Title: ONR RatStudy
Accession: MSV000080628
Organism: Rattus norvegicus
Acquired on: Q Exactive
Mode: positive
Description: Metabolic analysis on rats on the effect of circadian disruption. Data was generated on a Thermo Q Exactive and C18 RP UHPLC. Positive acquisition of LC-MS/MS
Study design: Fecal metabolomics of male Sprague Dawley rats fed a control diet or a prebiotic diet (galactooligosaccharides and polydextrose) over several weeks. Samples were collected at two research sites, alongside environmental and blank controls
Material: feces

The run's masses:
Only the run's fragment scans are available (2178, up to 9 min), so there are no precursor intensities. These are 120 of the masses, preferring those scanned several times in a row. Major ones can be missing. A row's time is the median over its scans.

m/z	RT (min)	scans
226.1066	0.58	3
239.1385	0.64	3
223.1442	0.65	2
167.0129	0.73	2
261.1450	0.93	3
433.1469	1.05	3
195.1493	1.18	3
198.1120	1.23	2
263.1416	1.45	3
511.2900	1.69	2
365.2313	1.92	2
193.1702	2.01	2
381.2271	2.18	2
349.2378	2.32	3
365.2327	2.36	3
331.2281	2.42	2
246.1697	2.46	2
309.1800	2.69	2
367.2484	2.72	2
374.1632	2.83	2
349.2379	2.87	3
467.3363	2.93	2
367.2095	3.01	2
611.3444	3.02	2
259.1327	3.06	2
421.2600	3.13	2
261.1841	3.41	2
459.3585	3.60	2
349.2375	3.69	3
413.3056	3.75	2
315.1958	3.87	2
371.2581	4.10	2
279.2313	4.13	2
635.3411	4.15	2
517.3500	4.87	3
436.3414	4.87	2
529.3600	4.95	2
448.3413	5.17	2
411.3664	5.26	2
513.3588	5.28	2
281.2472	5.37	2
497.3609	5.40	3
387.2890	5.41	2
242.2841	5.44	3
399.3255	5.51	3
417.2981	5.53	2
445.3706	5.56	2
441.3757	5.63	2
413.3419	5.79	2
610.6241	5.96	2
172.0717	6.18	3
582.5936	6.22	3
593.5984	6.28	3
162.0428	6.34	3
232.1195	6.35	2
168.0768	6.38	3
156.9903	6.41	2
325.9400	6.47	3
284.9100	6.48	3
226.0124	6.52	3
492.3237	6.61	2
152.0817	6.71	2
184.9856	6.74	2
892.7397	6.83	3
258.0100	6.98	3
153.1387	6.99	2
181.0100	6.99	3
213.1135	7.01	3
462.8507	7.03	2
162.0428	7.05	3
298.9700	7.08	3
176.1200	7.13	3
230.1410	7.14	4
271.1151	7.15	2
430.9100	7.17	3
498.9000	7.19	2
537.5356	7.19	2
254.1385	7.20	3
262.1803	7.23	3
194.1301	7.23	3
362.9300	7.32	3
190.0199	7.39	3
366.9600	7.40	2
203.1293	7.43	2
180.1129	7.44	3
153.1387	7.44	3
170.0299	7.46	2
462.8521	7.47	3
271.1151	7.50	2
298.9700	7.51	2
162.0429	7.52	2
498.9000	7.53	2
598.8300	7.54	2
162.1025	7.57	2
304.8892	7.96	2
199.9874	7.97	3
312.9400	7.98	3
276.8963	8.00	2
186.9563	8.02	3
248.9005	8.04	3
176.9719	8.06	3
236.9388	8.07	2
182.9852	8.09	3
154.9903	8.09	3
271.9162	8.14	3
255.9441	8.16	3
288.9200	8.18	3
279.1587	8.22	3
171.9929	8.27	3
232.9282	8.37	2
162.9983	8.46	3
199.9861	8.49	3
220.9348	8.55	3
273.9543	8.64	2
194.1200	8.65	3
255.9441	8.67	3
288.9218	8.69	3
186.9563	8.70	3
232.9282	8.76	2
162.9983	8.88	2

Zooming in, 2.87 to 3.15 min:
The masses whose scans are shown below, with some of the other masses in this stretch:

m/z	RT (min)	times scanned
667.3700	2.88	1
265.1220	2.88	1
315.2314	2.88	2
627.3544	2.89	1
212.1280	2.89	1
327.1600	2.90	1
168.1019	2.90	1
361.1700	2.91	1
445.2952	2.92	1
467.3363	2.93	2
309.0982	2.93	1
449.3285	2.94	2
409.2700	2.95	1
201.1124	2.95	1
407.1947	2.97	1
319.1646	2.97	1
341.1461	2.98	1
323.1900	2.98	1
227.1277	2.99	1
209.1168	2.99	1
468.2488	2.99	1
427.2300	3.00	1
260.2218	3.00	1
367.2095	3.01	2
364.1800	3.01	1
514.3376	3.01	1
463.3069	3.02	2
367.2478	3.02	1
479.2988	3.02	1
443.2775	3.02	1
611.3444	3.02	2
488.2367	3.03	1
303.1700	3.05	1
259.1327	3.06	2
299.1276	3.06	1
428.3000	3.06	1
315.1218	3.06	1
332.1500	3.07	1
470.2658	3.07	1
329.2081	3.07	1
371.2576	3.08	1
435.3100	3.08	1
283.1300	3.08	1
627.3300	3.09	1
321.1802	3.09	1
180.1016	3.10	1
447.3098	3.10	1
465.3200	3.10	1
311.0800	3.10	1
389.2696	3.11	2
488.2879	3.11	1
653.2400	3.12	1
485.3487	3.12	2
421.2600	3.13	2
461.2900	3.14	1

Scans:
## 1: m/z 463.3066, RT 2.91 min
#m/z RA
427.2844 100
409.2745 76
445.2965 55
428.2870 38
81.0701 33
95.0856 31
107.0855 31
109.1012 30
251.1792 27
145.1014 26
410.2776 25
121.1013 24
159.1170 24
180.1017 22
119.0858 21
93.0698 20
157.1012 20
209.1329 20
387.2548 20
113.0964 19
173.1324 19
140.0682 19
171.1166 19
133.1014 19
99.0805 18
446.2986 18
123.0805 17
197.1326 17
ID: Neutral losses: H2O to 445.2965, 2 H2O to 427.2844. Small ions: 145.1014 C11H13+, 109.1012 C8H13+, 107.0855 C8H11+, 95.0856 C7H11+, 81.0701 C6H9+. Candidate ion formulas, none certain: C28H39N4O2+, score 0.57. If right, neutral C28H38N4O2, [M+H]+. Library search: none.

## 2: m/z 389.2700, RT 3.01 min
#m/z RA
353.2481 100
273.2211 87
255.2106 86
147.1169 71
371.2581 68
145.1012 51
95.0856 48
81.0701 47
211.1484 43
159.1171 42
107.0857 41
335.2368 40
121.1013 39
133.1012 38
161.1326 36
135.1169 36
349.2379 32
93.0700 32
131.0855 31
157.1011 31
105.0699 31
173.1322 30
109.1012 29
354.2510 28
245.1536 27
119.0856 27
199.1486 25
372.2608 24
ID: Fragment formulas: 371.2581 C24H35O3+, 353.2481 C24H33O2+, 147.1169 C11H15+, 145.1012 C11H13+, 95.0856 C7H11+, 81.0701 C6H9+. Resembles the [M+H-H2O]+ spectrum of cholic acid (CC(CCC(=O)O)C1CCC2C3C(O)CC4CC(O)CCC4(C)C3CC(O)C12C, m/z 391.2843); the precursor differs by -H2. (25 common, 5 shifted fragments) Ion formula C24H37O4+. The link is tentative.

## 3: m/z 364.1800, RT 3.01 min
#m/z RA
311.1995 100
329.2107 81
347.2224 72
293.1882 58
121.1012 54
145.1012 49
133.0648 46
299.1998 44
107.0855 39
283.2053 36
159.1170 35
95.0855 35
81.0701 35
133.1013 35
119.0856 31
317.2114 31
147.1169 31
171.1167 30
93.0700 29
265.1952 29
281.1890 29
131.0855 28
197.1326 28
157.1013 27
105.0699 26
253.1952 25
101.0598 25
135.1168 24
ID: Small ions: 159.1170 C12H15+, 145.1012 C11H13+, 107.0855 C8H11+, 95.0855 C7H11+, 81.0701 C6H9+. Formula: undetermined. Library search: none.

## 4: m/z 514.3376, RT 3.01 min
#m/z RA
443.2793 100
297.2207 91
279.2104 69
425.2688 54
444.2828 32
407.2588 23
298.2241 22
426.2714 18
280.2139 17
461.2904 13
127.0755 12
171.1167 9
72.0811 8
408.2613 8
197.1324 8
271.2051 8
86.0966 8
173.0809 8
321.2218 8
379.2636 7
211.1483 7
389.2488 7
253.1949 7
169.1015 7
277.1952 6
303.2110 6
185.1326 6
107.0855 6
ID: Fragment formulas: 461.2904 C27H41O6+, 443.2793 C27H39O5+, 425.2688 C27H37O4+, 279.2104 C21H27+. Likely formula C27H44O8 ([M+NH4]+, ion C27H48NO8+). Confidence 0.77.

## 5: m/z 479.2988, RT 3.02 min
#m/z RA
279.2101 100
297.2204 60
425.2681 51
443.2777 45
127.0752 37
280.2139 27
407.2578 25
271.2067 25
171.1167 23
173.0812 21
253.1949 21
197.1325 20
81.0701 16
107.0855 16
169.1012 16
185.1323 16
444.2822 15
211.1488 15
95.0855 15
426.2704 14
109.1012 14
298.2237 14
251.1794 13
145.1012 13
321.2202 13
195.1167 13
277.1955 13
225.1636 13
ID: Appears at about the same time as scan 4, and the two masses fit one molecule, C27H44O8, as [M+NH4]+ there and [M+H-H2O]+ here. So this ion is probably C27H43O7+.

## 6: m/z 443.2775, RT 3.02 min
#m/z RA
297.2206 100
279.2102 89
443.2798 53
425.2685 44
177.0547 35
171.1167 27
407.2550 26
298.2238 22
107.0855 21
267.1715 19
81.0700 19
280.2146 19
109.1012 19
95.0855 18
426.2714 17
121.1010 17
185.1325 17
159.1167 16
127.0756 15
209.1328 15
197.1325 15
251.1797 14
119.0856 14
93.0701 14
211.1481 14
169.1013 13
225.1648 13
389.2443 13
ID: Neutral losses: H2O to 425.2685, 2 H2O to 407.2550, 3 H2O to 389.2443, C6H10O4 to 297.2206. Best ion formula, uncertain: C27H39O5+. This scan alone may not settle the call. Confidence 0.83.

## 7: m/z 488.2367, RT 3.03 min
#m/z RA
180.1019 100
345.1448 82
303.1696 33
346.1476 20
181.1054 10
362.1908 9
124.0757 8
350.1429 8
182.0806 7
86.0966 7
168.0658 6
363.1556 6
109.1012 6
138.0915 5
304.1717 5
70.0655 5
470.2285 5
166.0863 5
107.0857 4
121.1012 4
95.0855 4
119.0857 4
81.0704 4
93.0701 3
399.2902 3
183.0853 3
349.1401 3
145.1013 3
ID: Best ion formula, uncertain: C25H34N3O7+. This scan alone may not settle the call. Confidence 0.61.

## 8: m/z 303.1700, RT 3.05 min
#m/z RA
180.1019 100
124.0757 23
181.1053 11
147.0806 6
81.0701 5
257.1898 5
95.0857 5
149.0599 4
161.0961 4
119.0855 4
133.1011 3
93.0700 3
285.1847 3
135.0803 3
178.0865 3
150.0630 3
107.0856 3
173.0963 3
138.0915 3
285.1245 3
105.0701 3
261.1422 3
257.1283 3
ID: Peaks explained: 180.1019 C10H14NO2+, 124.0757 C7H10NO+. Best ion formula, uncertain: C17H23N2O3+. Confidence 0.53.

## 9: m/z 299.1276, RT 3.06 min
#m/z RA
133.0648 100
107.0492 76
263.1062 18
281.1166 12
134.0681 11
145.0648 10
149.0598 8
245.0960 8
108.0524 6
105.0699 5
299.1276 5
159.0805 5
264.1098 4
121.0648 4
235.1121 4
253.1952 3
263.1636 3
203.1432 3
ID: Losses: H2O (water) to 281.1166, H4O2 (two waters) to 263.1062. Level 2: Enterolactone | C18H18O4 | [M+H]+ | O=C1OCC(Cc2cccc(O)c2)C1Cc1cccc(O)c1 A positional isomer or stereoisomer could give the same spectrum. (Lignans, neolignans and related compounds > Furanoid lignans)

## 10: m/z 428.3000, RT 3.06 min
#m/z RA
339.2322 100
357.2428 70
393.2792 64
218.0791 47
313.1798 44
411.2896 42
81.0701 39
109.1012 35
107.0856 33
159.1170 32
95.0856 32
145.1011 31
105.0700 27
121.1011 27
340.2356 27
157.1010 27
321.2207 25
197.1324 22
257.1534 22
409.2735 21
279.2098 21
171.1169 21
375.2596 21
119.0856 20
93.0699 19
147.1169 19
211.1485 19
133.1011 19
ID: Assigned product ions: 357.2428 C23H33O3+, 339.2322 C23H31O2+, 109.1012 C8H13+, 81.0701 C6H9+. Best ion formula, uncertain: C23H42NO6+. Confidence 0.55.

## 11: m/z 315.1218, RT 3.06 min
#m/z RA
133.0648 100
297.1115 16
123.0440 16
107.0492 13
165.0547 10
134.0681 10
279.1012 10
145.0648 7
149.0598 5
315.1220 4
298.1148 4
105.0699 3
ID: Peaks explained: 297.1115 C18H17O4+, 133.0648 C9H9O+, 123.0440 C7H7O2+, 107.0492 C7H7O+. Ion formula C18H19O5+; adduct and structure open. Confidence 1.00. Class: Furanoid lignans.

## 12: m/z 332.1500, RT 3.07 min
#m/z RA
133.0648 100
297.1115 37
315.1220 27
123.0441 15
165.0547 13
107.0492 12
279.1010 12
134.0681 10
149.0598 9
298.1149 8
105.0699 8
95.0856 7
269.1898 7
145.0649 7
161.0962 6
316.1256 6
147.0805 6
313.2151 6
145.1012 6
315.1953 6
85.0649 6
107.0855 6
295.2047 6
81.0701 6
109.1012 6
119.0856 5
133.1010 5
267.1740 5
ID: Neutral losses: NH3 to 315.1220, H2O + NH3 to 297.1115. Fragment formulas: 315.1220 C18H19O5+, 297.1115 C18H17O4+, 165.0547 C9H9O3+, 133.0648 C9H9O+, 123.0441 C7H7O2+, 107.0492 C7H7O+. Likely formula C18H18O5 ([M+NH4]+, ion C18H22NO5+). Confidence 0.95. Class: Furanoid lignans.
Chance of each structure for C18H18O5 [M+NH4]+: 5-Hydroxyenterolactone, O=C1OCC(Cc2cccc(O)c2)C1Cc1cc(O)cc(O)c1: 0.16; 4-Hydroxyenterolactone, O=C1OCC(Cc2cccc(O)c2)C1Cc1ccc(O)c(O)c1: 0.09; 2-Hydroxyenterolactone, O=C1OCC(Cc2cccc(O)c2)C1Cc1cccc(O)c1O: 0.04; not listed: 0.71

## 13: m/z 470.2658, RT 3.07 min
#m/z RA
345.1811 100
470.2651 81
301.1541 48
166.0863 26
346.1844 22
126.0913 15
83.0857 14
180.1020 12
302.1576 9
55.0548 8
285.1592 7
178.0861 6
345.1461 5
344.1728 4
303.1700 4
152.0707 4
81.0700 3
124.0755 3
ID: Small ions: 83.0857 C6H11+, 55.0548 C4H7+. Formula: undetermined. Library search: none.

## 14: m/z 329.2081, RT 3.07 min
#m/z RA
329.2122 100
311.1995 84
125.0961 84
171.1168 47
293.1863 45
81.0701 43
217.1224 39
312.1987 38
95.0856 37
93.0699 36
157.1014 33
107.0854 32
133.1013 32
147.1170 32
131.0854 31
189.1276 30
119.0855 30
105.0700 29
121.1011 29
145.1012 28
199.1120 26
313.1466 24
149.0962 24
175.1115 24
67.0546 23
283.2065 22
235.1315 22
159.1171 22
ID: Neutral losses: 2 H2O to 293.1863. Small ions: 133.1013 C10H13+, 107.0854 C8H11+, 95.0856 C7H11+, 93.0699 C7H9+, 81.0701 C6H9+. Candidate ion formulas, none certain: C19H30NaO3+, score 0.12. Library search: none. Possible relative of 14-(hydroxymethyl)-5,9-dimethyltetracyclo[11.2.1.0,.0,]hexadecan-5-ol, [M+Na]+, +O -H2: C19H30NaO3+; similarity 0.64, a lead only.

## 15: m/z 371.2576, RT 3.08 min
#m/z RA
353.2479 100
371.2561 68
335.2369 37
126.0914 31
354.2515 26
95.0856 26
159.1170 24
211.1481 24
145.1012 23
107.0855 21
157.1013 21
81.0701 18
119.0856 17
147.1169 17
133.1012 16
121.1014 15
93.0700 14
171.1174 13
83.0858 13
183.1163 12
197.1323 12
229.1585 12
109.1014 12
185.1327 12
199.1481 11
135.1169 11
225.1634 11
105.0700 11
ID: Neutral losses: H2O to 353.2479, 2 H2O to 335.2369. Peaks explained: 353.2479 C24H33O2+, 335.2369 C24H31O+. Likely formula C24H38O5 ([M+H-2H2O]+, ion C24H35O3+). Confidence 0.77. Class: Steroids and steroid derivatives.
Chance of each structure for C24H38O5 [M+H-2H2O]+: CC(CCC(=O)O)C1CCC2C3C(=CC(O)C12C)C1(C)CCC(O)CC1CC3O: 0.12; CC(CCC(=O)O)C1CCC2C3C(=O)C(O)C4CC(O)CCC4(C)C3CCC12C: 0.10; CC(CCC(=O)O)C1CCC2C3C(O)C=C4CC(O)CCC4(C)C3C(O)CC12C: 0.03; not listed: 0.75

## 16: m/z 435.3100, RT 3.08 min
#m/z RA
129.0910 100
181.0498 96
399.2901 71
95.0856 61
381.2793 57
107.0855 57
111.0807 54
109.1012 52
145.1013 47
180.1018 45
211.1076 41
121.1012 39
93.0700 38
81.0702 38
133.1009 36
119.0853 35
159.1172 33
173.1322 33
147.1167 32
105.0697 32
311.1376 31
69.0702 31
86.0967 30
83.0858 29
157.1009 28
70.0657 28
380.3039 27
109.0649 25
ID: Neutral losses: 2 H2O to 399.2901, 3 H2O to 381.2793. Small ions: 145.1013 C11H13+, 109.1012 C8H13+, 107.0855 C8H11+, 95.0856 C7H11+, 93.0700 C7H9+. Formula: undetermined. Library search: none.

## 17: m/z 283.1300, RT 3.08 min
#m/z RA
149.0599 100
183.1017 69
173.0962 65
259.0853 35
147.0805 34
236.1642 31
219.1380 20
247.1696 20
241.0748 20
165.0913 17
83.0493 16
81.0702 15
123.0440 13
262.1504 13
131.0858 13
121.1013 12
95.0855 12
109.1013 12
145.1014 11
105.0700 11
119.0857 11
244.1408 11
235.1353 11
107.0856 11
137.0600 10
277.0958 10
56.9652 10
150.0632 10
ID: Small ions: 145.1014 C11H13+, 131.0858 C10H11+, 109.1013 C8H13+, 95.0855 C7H11+, 81.0702 C6H9+. Formula: undetermined. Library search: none.

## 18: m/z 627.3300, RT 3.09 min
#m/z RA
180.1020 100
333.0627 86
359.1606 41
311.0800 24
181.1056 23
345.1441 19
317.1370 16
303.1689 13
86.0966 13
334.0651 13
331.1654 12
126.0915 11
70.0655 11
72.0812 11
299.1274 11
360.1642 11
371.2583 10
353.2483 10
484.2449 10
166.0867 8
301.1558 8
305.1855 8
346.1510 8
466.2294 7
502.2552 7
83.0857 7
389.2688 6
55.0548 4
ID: Small ions: 86.0966 C5H12N+, 83.0857 C6H11+, 72.0812 C4H10N+, 70.0655 C4H8N+. Formula: undetermined. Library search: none.

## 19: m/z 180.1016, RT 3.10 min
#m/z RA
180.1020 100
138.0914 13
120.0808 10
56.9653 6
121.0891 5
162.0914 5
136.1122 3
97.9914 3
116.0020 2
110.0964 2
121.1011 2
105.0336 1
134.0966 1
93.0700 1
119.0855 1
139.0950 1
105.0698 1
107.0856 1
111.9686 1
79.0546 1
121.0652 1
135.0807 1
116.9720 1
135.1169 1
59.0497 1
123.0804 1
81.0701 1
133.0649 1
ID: Fragments: 162.0914 C10H12NO+, 138.0914 C8H12NO+, 120.0808 C8H10N+. Ion formula C10H14NO2+; adduct and structure open. Confidence 0.99.

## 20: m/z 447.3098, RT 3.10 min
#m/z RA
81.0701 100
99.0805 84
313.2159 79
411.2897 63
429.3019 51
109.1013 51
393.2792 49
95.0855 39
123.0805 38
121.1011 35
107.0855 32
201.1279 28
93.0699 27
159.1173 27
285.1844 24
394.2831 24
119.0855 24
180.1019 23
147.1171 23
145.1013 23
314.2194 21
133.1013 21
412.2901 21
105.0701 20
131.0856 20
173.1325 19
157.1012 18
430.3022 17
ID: Fragments: 99.0805 C6H11O+, 81.0701 C6H9+. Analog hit: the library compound | CC(C(O)CCC(C)(C)O)C1CCC2(O)C3=C(CCC12C)C1(C)CC(O)C(O)CC1C(=O)C3 | [M+H]+ | delta -18.0106 | -H2O. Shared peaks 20, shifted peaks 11. Ion formula C27H43O5+. The link is tentative.

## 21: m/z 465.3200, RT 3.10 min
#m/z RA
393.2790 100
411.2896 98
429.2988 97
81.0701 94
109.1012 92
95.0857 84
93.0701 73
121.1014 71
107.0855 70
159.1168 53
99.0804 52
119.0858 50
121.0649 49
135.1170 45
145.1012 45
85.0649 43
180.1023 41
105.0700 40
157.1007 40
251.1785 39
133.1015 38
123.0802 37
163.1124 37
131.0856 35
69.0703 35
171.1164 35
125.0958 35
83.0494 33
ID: Neutral losses: 2 H2O to 429.2988, 3 H2O to 411.2896. Small ions: 109.1012 C8H13+, 107.0855 C8H11+, 95.0857 C7H11+, 93.0701 C7H9+, 81.0701 C6H9+. Formula: undetermined. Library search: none.

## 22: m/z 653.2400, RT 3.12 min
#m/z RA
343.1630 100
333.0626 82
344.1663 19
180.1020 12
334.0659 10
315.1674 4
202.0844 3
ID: Candidate ion formulas, none certain: C26H41N2O17+, score 0.15. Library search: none.

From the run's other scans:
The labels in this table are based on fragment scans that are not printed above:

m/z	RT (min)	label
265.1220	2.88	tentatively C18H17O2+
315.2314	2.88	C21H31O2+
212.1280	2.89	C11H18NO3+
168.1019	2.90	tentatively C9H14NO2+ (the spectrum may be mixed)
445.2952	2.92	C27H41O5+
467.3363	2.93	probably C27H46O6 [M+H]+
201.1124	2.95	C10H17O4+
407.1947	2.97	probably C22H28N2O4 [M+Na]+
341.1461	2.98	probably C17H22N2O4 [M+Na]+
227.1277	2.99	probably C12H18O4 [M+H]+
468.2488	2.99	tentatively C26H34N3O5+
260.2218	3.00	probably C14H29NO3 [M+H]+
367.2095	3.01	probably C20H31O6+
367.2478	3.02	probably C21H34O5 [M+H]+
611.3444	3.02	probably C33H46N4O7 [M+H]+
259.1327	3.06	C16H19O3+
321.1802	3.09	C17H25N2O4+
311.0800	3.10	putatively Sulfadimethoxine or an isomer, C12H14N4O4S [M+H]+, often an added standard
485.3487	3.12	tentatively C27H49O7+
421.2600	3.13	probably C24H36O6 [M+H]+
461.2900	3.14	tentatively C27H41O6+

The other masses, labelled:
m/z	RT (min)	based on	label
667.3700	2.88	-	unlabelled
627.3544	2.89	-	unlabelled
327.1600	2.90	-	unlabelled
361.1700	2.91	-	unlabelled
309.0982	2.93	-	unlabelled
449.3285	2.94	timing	probably [M+H-H2O]+ of the molecule that gives 467.3363 (C27H46O6)
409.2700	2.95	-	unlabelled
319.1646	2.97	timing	probably [M+H]+ of the molecule that gives 341.1461 (C17H22N2O4)
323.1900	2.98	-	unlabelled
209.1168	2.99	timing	probably [M+H-H2O]+ of the molecule that gives 227.1277 (C12H18O4)
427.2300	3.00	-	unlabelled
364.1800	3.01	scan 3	unlabelled
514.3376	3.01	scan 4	probably C27H44O8 [M+NH4]+
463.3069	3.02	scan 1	unlabelled
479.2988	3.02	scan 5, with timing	probably [M+H-H2O]+ of the molecule that gives 514.3376 (C27H44O8)
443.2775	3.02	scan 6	tentatively C27H39O5+
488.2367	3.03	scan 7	tentatively C25H34N3O7+
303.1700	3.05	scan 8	tentatively C17H23N2O3+
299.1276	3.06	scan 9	putatively Enterolactone, C18H18O4 [M+H]+
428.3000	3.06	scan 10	tentatively C23H42NO6+
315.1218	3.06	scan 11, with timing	probably [M+H]+ of the molecule that gives 332.1500 (C18H18O5)
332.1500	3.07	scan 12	probably C18H18O5 [M+NH4]+
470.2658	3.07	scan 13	unlabelled
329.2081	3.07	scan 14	unlabelled
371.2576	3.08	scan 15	probably C24H38O5 [M+H-2H2O]+
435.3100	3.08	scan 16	unlabelled
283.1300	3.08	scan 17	unlabelled
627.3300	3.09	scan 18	unlabelled
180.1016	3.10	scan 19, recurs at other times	C10H14NO2+ (perhaps background, or a peak's tail)
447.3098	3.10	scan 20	C27H43O5+
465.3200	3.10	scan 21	unlabelled
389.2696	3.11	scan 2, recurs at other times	C24H37O4+ (perhaps background, or a peak's tail)
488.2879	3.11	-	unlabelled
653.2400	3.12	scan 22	unlabelled

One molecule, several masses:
- At 2.93 min, 2 masses probably come from one molecule, C27H46O6: 467.3363 [M+H]+ and 449.3285 [M+H-H2O]+.
- At 2.98 min, 2 masses probably come from one molecule, C17H22N2O4: 341.1461 [M+Na]+ and 319.1646 [M+H]+.
- At 2.99 min, 2 masses probably come from one molecule, C12H18O4: 227.1277 [M+H]+ and 209.1168 [M+H-H2O]+.
- At 3.01 min, 2 masses probably come from one molecule, C27H44O8: 514.3376 [M+NH4]+ and 479.2988 [M+H-H2O]+.
- At 3.07 min, 2 masses probably come from one molecule, C18H18O5: 332.1500 [M+NH4]+ and 315.1218 [M+H]+.